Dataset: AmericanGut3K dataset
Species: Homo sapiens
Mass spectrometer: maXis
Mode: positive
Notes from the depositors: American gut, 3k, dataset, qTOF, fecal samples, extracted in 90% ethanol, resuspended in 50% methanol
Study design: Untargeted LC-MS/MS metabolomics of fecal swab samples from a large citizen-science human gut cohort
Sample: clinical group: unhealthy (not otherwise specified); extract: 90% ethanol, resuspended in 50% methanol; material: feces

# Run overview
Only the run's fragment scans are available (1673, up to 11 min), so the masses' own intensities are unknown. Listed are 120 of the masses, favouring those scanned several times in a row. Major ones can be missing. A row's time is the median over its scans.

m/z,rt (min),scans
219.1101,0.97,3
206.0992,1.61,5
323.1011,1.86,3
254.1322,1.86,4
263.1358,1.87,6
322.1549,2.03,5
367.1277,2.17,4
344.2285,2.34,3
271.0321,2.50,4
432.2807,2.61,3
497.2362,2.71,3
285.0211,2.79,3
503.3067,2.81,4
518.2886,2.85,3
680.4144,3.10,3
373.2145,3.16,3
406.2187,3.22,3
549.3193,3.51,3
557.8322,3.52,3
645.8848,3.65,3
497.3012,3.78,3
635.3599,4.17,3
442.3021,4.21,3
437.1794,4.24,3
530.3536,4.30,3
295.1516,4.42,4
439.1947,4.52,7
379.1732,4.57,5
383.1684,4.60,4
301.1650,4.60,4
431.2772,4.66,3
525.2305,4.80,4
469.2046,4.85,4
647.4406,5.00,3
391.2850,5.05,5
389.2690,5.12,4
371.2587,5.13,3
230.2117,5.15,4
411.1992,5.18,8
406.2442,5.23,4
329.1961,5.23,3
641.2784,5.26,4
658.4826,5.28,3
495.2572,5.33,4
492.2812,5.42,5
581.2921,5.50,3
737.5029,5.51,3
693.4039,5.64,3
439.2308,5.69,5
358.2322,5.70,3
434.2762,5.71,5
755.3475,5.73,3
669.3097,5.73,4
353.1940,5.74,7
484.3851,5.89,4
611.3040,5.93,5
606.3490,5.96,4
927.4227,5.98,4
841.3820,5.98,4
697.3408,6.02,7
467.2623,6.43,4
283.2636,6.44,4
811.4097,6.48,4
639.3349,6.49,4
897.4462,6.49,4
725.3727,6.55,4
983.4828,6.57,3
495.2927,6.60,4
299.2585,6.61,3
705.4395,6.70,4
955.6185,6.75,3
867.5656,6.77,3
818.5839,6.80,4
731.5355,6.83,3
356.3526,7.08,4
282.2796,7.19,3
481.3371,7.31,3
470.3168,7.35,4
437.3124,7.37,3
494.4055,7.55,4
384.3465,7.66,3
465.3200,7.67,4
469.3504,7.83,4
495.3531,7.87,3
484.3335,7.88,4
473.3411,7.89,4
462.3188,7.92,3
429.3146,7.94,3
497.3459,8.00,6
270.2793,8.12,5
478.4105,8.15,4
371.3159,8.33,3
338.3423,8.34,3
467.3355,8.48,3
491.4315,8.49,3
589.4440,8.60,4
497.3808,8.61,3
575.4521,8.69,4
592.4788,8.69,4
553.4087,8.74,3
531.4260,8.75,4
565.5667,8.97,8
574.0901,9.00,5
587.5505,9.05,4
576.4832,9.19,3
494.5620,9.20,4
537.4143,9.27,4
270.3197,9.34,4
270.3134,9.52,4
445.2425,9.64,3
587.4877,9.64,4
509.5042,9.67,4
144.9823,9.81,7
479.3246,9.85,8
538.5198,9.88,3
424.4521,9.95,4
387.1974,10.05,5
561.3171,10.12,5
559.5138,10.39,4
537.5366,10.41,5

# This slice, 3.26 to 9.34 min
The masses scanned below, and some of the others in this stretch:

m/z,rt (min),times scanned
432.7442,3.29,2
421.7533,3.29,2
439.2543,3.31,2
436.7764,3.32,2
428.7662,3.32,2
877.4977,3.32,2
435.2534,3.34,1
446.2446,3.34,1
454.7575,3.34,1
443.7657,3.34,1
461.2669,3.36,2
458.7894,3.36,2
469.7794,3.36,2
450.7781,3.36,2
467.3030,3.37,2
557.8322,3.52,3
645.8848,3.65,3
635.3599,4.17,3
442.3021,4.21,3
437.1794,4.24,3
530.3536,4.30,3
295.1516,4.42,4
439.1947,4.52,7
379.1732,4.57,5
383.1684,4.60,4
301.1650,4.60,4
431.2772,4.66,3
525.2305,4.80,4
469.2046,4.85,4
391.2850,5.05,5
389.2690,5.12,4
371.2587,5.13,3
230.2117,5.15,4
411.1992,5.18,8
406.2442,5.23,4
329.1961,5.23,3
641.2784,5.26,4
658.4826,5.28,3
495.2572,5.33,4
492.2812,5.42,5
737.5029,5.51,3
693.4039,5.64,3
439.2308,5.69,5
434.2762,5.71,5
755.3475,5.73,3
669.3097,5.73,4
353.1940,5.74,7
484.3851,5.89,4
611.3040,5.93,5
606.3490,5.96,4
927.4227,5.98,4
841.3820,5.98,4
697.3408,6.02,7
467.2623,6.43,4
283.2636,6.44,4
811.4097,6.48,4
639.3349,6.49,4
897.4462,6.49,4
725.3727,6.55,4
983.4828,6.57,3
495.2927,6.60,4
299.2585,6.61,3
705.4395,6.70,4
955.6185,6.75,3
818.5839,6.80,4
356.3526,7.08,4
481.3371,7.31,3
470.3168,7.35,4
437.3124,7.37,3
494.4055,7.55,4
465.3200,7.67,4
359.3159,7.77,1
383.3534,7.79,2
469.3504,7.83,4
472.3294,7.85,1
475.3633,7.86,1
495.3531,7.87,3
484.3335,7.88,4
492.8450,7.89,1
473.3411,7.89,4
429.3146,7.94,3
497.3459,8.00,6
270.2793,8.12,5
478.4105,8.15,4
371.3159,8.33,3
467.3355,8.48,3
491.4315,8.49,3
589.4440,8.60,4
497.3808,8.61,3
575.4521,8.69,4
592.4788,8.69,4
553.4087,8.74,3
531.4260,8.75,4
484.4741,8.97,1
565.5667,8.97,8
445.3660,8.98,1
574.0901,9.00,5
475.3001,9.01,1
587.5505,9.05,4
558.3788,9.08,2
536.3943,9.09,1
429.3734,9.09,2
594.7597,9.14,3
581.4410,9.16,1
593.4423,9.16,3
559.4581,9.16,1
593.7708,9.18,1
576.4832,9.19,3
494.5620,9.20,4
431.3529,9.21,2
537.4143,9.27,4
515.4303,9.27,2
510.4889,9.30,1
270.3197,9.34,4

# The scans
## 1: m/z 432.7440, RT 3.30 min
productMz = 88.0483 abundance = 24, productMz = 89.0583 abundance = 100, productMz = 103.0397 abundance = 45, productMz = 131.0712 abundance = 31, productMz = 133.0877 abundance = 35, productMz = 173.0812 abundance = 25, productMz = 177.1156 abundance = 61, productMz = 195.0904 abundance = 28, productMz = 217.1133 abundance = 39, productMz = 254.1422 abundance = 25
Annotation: Small ions: 103.0397 C4H7O3+.

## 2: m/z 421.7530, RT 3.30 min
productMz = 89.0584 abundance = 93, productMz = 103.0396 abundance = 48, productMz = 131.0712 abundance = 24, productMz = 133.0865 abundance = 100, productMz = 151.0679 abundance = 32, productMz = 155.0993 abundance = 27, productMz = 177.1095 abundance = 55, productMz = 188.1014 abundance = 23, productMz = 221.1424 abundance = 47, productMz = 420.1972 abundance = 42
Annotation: Small ions: 103.0396 C4H7O3+.

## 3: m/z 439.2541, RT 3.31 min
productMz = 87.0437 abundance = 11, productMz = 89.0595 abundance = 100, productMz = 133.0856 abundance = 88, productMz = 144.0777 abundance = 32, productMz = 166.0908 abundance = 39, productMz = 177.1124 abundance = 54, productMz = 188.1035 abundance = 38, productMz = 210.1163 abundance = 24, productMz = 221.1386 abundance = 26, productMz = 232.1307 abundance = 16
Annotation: Small ions: 89.0595 C4H9O2+, 87.0437 C4H7O2+.

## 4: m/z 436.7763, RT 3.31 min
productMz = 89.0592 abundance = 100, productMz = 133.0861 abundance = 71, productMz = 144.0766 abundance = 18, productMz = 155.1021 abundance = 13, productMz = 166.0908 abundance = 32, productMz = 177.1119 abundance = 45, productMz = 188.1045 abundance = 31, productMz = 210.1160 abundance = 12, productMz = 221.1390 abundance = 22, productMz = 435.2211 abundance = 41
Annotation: Small ions: 89.0592 C4H9O2+.

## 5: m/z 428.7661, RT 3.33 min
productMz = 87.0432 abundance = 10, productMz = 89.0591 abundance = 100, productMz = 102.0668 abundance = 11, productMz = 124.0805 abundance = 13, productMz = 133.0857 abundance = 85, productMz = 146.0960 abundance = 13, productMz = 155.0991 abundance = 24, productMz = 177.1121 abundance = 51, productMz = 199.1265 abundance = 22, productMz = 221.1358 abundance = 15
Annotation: Small ions: 146.0960 C10H12N+, 89.0591 C4H9O2+, 87.0432 C4H7O2+.

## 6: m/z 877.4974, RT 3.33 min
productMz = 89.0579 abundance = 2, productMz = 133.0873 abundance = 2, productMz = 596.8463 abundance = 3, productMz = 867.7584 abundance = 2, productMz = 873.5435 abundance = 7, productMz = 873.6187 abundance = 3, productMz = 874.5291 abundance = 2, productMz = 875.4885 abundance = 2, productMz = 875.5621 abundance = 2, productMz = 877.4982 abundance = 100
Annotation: Ion formula probably C38H78NaO20+. This ion alone may not settle the call.

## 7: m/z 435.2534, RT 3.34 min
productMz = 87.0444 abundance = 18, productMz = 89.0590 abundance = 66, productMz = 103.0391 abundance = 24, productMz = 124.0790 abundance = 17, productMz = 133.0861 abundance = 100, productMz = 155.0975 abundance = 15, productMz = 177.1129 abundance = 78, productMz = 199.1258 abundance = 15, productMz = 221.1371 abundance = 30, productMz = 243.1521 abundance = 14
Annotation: Small ions: 103.0391 C4H7O3+, 89.0590 C4H9O2+, 87.0444 C4H7O2+.

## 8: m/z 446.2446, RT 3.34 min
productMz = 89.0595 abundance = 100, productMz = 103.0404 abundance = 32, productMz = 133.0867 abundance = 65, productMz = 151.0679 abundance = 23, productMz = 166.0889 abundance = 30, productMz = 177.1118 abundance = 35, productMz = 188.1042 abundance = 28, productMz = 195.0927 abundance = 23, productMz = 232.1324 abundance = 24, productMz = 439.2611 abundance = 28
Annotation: Probably not a sample metabolite as such: magnesium adduct ion, MgC14H38N4O10+. (p = 0.69)

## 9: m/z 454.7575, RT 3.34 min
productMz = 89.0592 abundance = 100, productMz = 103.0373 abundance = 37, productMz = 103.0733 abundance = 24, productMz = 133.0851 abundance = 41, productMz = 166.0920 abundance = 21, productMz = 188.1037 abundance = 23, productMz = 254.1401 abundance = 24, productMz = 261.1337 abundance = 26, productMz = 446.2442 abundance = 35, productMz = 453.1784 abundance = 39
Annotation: Small ions: 89.0592 C4H9O2+.

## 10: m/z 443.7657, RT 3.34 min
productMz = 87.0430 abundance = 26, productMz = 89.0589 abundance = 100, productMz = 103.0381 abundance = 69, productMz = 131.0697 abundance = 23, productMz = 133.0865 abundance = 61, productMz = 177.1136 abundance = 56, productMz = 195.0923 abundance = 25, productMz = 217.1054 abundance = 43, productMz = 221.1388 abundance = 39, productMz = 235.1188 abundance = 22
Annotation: Small ions: 103.0381 C4H7O3+, 89.0589 C4H9O2+, 87.0430 C4H7O2+.

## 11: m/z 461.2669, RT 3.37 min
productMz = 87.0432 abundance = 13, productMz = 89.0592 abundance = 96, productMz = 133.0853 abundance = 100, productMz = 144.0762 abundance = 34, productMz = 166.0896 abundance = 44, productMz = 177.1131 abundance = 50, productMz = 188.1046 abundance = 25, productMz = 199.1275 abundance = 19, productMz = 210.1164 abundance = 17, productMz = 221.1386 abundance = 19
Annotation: Small ions: 89.0592 C4H9O2+, 87.0432 C4H7O2+.

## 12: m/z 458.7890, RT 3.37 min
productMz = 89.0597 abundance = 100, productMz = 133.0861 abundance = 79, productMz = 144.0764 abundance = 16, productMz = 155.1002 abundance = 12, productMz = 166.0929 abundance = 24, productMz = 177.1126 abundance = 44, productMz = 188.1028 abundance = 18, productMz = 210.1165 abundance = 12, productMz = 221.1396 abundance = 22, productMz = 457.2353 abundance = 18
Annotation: Small ions: 89.0597 C4H9O2+.

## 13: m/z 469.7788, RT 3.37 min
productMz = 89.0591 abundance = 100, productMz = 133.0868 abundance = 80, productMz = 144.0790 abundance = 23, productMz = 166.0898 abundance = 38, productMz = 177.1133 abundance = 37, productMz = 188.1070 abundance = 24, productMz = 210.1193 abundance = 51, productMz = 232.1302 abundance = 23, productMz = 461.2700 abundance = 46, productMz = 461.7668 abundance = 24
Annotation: Small ions: 89.0591 C4H9O2+.

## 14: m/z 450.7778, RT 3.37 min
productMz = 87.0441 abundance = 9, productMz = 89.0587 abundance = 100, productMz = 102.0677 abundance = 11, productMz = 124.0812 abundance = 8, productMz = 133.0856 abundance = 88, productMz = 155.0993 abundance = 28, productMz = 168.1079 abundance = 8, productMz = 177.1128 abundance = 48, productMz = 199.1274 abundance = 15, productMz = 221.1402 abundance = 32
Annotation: Small ions: 89.0587 C4H9O2+, 87.0441 C4H7O2+.

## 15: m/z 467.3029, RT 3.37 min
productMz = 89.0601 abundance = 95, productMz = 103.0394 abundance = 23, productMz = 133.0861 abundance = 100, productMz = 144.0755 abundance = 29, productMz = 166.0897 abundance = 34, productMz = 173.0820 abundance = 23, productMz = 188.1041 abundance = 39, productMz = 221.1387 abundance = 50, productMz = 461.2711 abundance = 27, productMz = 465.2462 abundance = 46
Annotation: Ion formula probably C26H43O7+. A better scan would help confirm this. (p = 0.67).
Fragment ions:
  m/z 103.0394 C4H7O3+

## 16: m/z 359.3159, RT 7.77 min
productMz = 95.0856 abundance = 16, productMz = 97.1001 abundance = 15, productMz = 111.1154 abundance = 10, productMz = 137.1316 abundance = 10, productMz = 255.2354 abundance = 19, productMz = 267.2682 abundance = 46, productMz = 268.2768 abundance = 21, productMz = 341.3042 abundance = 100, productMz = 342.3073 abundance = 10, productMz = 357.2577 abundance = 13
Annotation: Ion formula C21H43O4+; adduct and structure open. A better scan would help confirm this. (p = 0.98).
Fragment ions:
  m/z 95.0856 C7H11+
  m/z 97.1001 C7H13+
  m/z 137.1316 C10H17+
  m/z 267.2682 C18H35O+ (loss of C3H8O3)
  m/z 341.3042 C21H41O3+ (loss of H2O)

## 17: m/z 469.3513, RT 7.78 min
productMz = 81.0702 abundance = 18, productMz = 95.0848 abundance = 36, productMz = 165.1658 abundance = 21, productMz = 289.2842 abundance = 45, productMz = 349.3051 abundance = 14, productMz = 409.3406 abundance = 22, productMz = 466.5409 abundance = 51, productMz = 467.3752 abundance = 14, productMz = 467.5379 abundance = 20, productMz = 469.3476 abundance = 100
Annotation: Small ions: 95.0848 C7H11+, 81.0702 C6H9+.

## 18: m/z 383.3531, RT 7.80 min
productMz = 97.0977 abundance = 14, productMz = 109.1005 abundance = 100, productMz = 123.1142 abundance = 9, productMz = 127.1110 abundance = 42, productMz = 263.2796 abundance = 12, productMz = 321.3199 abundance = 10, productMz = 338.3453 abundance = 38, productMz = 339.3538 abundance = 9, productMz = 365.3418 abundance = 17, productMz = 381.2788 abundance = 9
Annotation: Likely formula C24H46O3 ([M+H]+, ion C24H47O3+). (p = 0.75).
Fragment ions:
  m/z 109.1005 C8H13+
  m/z 127.1110 C8H15O+
  m/z 365.3418 C24H45O2+ (loss of H2O)

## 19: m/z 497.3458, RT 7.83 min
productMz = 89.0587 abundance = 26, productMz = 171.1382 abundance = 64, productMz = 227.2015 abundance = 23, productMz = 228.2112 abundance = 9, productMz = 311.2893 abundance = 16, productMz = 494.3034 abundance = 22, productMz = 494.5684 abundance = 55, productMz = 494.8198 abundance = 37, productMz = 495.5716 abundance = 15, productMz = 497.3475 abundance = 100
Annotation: Ion formula probably C28H49O7+. A better scan would help confirm this.

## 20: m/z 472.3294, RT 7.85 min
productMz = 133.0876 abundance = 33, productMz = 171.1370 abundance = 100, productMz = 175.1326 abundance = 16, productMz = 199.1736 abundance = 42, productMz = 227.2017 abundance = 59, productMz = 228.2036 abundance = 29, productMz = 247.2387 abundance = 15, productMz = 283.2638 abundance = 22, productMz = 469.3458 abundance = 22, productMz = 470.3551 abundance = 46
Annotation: Ion formula probably C22H50NO7S+. This spectrum alone may not be enough to confirm it.

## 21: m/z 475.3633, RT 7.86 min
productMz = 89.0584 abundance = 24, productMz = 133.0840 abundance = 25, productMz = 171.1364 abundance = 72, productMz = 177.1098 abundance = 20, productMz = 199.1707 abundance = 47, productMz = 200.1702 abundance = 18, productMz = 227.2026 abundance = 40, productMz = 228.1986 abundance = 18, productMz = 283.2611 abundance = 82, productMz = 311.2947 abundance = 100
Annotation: Ion formula probably C26H51O7+. A better scan would help confirm this.

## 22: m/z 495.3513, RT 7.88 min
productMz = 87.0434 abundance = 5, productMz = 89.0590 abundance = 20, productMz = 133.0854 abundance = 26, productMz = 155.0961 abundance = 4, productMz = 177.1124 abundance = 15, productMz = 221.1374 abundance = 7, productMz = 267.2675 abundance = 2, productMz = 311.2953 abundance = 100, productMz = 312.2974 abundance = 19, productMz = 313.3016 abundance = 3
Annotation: Small ions: 89.0590 C4H9O2+, 87.0434 C4H7O2+.

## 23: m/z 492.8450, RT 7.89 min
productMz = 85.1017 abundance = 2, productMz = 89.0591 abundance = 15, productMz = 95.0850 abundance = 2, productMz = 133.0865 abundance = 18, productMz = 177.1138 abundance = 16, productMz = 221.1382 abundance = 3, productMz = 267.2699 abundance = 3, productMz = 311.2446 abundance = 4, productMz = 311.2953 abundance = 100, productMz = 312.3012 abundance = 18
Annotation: Small ions: 89.0591 C4H9O2+.

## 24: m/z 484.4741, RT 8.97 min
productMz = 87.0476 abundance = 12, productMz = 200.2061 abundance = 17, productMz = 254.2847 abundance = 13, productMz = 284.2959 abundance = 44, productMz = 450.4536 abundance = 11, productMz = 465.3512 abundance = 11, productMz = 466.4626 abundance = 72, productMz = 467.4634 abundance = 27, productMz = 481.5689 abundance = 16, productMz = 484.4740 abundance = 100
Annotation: Probably Cer 30:0;O2, C30H61NO3, as [M+H]+.

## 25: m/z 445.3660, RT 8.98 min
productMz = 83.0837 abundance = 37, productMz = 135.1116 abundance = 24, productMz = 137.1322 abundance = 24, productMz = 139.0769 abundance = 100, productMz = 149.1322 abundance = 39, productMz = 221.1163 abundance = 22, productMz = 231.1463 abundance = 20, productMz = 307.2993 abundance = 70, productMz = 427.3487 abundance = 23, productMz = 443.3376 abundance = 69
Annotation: Small ions: 149.1322 C11H17+, 137.1322 C10H17+, 135.1116 C5H15N2O2+.

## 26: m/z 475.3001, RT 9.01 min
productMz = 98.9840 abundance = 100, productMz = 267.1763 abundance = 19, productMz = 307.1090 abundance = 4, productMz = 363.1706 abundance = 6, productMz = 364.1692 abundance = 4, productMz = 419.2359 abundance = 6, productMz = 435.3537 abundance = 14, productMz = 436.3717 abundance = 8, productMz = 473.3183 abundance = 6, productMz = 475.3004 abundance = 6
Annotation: Ion formula probably C28H44O4P+. A better scan would help confirm this. (p = 0.84).
Possible structures for C28H43O4P [M+H]+ (probability):
  CC(C)(C)CC(C)(C)c1ccc(OP(=O)(O)Oc2ccc(C(C)(C)CC(C)(C)C)cc2)cc1, p=11%
  bis(2,4-ditert-butylphenyl) hydrogen phosphate, CC(C)(C)c1ccc(OP(=O)(O)Oc2ccc(C(C)(C)C)cc2C(C)(C)C)c(C(C)(C)C)c1, p=4%
  other, p=85%
Fragment ions:
  m/z 98.9840 H4O4P+
  m/z 307.1090 C16H20O4P+
  m/z 363.1706 C20H28O4P+
  m/z 419.2359 C24H36O4P+ (loss of C4H8)
  m/z 475.3004 C28H44O4P+ precursor

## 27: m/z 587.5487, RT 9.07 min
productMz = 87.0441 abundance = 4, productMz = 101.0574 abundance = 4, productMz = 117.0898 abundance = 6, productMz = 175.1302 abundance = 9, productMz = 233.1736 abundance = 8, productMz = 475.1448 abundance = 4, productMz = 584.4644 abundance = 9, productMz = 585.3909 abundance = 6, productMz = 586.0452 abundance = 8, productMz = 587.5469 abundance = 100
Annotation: Ion formula probably C36H72N2NaO2+. This ion alone may not settle the call.

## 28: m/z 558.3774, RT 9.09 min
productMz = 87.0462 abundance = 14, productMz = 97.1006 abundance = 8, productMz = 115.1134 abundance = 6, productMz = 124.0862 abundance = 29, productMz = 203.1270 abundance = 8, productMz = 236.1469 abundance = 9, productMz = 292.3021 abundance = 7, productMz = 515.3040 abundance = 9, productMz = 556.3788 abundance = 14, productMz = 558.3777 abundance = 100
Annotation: Small ions: 124.0862 C6H10N3+, 97.1006 C7H13+.

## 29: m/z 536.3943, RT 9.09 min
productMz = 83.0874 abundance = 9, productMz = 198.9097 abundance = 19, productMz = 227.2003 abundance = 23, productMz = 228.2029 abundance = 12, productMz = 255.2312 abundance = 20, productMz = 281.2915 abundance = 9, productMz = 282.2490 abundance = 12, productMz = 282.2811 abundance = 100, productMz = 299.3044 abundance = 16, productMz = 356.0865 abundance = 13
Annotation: Ion formula probably C31H54NO6+.

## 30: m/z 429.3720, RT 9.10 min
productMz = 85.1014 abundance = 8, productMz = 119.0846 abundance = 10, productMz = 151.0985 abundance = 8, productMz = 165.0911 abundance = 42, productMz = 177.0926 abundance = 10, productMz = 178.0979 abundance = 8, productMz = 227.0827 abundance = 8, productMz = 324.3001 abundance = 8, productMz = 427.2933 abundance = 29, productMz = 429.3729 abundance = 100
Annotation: Ion formula probably C29H49O2+.

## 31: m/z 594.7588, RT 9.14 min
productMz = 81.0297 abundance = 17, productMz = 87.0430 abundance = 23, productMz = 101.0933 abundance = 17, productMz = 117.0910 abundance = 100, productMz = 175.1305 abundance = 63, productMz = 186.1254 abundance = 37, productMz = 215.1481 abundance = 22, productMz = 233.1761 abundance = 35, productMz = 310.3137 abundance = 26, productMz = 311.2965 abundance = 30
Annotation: Small ions: 117.0910 C6H13O2+, 87.0430 C4H7O2+.

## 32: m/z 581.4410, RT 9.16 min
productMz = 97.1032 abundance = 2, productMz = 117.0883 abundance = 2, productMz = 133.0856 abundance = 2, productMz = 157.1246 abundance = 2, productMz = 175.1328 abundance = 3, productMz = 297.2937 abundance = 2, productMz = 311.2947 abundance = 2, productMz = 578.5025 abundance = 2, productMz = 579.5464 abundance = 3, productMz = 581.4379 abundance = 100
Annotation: Ion formula probably C32H62NaO7+. A better scan would help confirm this.

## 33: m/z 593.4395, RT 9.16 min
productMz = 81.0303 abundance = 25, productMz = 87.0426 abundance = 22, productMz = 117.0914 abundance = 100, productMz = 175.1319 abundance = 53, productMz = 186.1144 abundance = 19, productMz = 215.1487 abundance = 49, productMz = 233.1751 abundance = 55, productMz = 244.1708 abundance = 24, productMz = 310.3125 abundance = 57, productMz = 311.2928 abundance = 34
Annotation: A weak lead: HexCer 24:1;O3, C30H57NO9, [M+NH4]+. A better scan would help confirm this. (p = 0.54).
Fragment ions:
  m/z 117.0914 C6H13O2+
  m/z 175.1319 C9H19O3+
  m/z 186.1144 C12H14N2+•
  m/z 233.1751 C12H25O4+
  m/z 311.2928 C20H39O2+

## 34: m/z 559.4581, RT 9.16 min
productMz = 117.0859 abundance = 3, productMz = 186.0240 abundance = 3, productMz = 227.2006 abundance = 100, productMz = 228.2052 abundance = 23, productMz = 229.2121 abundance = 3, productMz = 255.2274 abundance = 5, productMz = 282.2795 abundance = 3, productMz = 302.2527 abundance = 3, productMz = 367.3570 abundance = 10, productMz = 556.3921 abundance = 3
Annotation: Ion formula C32H63O7+; adduct and structure open. A better scan would help confirm this. (p = 0.91).
Possible structures for C32H62O7 [M+H]+ (probability):
  CCCCCCCCCCCC(=O)OCCOCCOCCOCCOC(=O)CCCCCCCCCCC, p=16%
  other, p=84%
Fragment ions:
  m/z 227.2006 C14H27O2+
  m/z 367.3570 C24H47O2+

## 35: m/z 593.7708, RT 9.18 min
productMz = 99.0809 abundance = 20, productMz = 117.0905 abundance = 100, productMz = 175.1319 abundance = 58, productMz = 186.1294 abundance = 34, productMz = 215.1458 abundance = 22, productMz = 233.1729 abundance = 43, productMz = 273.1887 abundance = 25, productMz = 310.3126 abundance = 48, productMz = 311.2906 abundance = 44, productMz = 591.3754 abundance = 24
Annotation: Small ions: 99.0809 C6H11O+.

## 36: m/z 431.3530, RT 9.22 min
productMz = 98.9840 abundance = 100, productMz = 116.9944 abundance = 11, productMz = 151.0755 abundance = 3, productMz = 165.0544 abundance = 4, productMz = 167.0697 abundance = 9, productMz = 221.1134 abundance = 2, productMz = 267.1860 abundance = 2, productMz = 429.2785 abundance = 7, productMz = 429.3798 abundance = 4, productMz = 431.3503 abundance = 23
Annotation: Ion formula C28H47O3+; adduct and structure open. A better scan would help confirm this. Much of the strong signal is not assigned to this ion.

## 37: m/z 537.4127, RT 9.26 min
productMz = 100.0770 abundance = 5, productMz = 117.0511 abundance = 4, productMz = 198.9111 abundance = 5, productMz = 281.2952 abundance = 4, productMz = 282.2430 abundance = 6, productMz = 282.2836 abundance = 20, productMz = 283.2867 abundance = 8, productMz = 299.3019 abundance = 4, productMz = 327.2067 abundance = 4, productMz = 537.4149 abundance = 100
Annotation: Ion formula probably C30H58NaO6+. This ion alone may not settle the call.

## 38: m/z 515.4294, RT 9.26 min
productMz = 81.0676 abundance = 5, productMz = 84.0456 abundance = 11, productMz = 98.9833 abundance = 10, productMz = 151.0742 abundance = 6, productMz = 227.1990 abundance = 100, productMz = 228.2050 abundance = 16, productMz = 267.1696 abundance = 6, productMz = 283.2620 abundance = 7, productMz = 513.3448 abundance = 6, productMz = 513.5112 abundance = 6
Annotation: Likely formula C30H58O6 ([M+H]+, ion C30H59O6+). A better scan would help confirm this. (p = 0.92).
Possible structures for C30H58O6 [M+H]+ (probability):
  2-[2-(2-dodecanoyloxyethoxy)ethoxy]ethyl dodecanoate, CCCCCCCCCCCC(=O)OCCOCCOCCOC(=O)CCCCCCCCCCC, p=41%
  other, p=59%
Fragment ions:
  m/z 151.0742 C9H11O2+
  m/z 227.1990 C14H27O2+
  m/z 283.2620 C18H35O2+

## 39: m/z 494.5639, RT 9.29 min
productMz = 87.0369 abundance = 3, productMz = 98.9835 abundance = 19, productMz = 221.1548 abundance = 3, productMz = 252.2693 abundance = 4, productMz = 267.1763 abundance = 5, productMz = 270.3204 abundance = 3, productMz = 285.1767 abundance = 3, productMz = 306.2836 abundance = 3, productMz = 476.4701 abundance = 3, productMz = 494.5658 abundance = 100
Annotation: Ion formula probably C34H72N+. A better scan would help confirm this.

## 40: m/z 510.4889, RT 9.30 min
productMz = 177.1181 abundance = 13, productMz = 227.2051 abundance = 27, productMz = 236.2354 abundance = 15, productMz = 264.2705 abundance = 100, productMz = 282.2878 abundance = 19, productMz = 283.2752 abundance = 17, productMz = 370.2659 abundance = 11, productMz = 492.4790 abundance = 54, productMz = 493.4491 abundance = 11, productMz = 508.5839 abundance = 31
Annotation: Ion formula probably C32H64NO3+. A better scan would help confirm this.

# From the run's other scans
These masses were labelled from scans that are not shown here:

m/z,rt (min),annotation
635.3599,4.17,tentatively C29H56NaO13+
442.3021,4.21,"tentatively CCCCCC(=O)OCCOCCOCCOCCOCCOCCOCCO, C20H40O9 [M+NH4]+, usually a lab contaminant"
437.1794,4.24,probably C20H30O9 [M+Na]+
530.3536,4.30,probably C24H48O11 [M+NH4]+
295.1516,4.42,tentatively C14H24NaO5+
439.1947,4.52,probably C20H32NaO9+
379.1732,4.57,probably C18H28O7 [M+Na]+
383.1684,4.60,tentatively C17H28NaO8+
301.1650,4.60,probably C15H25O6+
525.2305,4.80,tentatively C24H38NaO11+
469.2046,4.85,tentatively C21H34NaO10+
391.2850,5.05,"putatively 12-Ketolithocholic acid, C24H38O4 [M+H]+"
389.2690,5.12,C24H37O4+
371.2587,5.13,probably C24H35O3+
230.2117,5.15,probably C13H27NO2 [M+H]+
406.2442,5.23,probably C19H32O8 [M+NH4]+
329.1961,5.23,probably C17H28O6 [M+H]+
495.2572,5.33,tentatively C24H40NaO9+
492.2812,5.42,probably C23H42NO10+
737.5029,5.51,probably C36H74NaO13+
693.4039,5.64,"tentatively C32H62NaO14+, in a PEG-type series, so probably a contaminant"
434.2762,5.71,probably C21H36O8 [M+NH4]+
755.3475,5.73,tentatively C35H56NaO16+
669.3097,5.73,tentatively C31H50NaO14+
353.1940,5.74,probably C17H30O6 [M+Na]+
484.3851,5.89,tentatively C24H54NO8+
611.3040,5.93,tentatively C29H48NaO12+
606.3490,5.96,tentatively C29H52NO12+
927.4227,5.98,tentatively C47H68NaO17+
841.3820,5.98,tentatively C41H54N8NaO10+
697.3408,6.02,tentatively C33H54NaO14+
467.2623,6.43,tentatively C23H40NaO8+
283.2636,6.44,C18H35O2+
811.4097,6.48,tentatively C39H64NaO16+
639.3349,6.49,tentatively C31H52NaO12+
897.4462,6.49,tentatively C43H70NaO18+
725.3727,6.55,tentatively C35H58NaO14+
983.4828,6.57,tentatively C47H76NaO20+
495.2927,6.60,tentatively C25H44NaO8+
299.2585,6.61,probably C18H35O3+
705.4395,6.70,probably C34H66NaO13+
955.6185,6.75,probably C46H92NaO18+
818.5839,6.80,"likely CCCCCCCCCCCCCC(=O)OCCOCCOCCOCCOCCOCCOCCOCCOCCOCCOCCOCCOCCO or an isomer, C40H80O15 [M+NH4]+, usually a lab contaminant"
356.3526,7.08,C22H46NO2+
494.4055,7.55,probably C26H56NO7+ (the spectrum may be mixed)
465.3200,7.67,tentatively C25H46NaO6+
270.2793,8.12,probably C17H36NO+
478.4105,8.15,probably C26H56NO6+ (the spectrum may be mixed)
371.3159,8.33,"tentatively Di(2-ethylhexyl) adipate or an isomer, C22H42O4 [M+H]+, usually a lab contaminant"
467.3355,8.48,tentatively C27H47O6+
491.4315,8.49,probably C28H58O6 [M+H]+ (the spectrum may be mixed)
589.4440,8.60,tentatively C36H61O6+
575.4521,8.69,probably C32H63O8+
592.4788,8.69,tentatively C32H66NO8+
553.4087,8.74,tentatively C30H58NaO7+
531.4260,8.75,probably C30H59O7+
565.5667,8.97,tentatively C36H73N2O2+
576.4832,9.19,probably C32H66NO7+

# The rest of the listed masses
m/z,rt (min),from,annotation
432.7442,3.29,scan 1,unknown
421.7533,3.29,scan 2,unknown
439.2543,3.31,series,"probably an ethoxylated polymer, one of a series 44.026 Da apart in neutral mass"
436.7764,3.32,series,"probably an ethoxylated polymer, one of a series 44.026 Da apart in neutral mass"
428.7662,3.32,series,"probably an ethoxylated polymer, one of a series 44.026 Da apart in neutral mass"
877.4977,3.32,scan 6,tentatively C38H78NaO20+
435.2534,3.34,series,"probably an ethoxylated polymer, one of a series 44.026 Da apart in neutral mass"
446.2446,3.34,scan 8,"probably a magnesium adduct ion, in a PEG-type series, so probably a contaminant"
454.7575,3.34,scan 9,unknown
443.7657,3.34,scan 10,unknown
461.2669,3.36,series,"probably an ethoxylated polymer, one of a series 44.026 Da apart in neutral mass"
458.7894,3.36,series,"probably an ethoxylated polymer, one of a series 44.026 Da apart in neutral mass"
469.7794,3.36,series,"probably an ethoxylated polymer, one of a series 44.026 Da apart in neutral mass"
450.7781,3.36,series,"probably an ethoxylated polymer, one of a series 44.026 Da apart in neutral mass"
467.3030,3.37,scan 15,"tentatively C26H43O7+, in a PEG-type series, so probably a contaminant"
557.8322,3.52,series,"probably an ethoxylated polymer, one of a series 44.026 Da apart in neutral mass"
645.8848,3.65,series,"probably an ethoxylated polymer, one of a series 44.026 Da apart in neutral mass"
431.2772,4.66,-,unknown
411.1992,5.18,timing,probably [M+Na]+ of the molecule that gives 406.2442 (C19H32O8)
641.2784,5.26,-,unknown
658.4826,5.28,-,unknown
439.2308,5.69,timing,probably [M+Na]+ of the molecule that gives 434.2762 (C21H36O8)
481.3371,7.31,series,"probably an ethoxylated polymer, one of a series 44.026 Da apart in neutral mass"
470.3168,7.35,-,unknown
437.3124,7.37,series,"probably an ethoxylated polymer, one of a series 44.026 Da apart in neutral mass"
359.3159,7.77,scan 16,probably C21H43O4+
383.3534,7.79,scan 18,probably C24H46O3 [M+H]+
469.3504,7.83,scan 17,unknown
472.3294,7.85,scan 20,tentatively C22H50NO7S+
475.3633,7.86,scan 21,tentatively C26H51O7+
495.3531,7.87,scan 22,unknown
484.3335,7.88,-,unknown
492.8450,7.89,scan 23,unknown
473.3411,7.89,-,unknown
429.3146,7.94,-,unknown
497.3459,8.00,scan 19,tentatively C28H49O7+
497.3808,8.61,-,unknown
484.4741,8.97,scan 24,"likely Cer 30:0;O2, C30H61NO3 [M+H]+"
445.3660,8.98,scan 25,unknown
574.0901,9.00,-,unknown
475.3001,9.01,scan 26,tentatively C28H44O4P+
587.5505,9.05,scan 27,tentatively C36H72N2NaO2+
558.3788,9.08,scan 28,unknown
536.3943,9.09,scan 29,tentatively C31H54NO6+
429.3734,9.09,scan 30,tentatively C29H49O2+
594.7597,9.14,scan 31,unknown
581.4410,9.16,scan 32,tentatively C32H62NaO7+
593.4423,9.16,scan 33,"tentatively HexCer 24:1;O3, C30H57NO9 [M+NH4]+"
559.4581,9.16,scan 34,probably C32H63O7+
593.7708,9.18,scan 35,unknown
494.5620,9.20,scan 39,tentatively C34H72N+
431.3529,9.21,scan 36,probably C28H47O3+ (the spectrum may be mixed)
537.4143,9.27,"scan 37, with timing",probably [M+Na]+ of the molecule that gives 515.4303 (C30H58O6)
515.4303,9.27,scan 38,probably C30H58O6 [M+H]+
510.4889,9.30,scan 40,tentatively C32H64NO3+
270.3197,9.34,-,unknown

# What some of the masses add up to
- At 5.23 min, 2 masses probably come from one molecule, C19H32O8: 406.2442 [M+NH4]+ and 411.1992 [M+Na]+.
- At 5.71 min, 2 masses probably come from one molecule, C21H36O8: 434.2762 [M+NH4]+ and 439.2308 [M+Na]+.
- At 9.27 min, 2 masses probably come from one molecule, C30H58O6: 515.4303 [M+H]+ and 537.4143 [M+Na]+.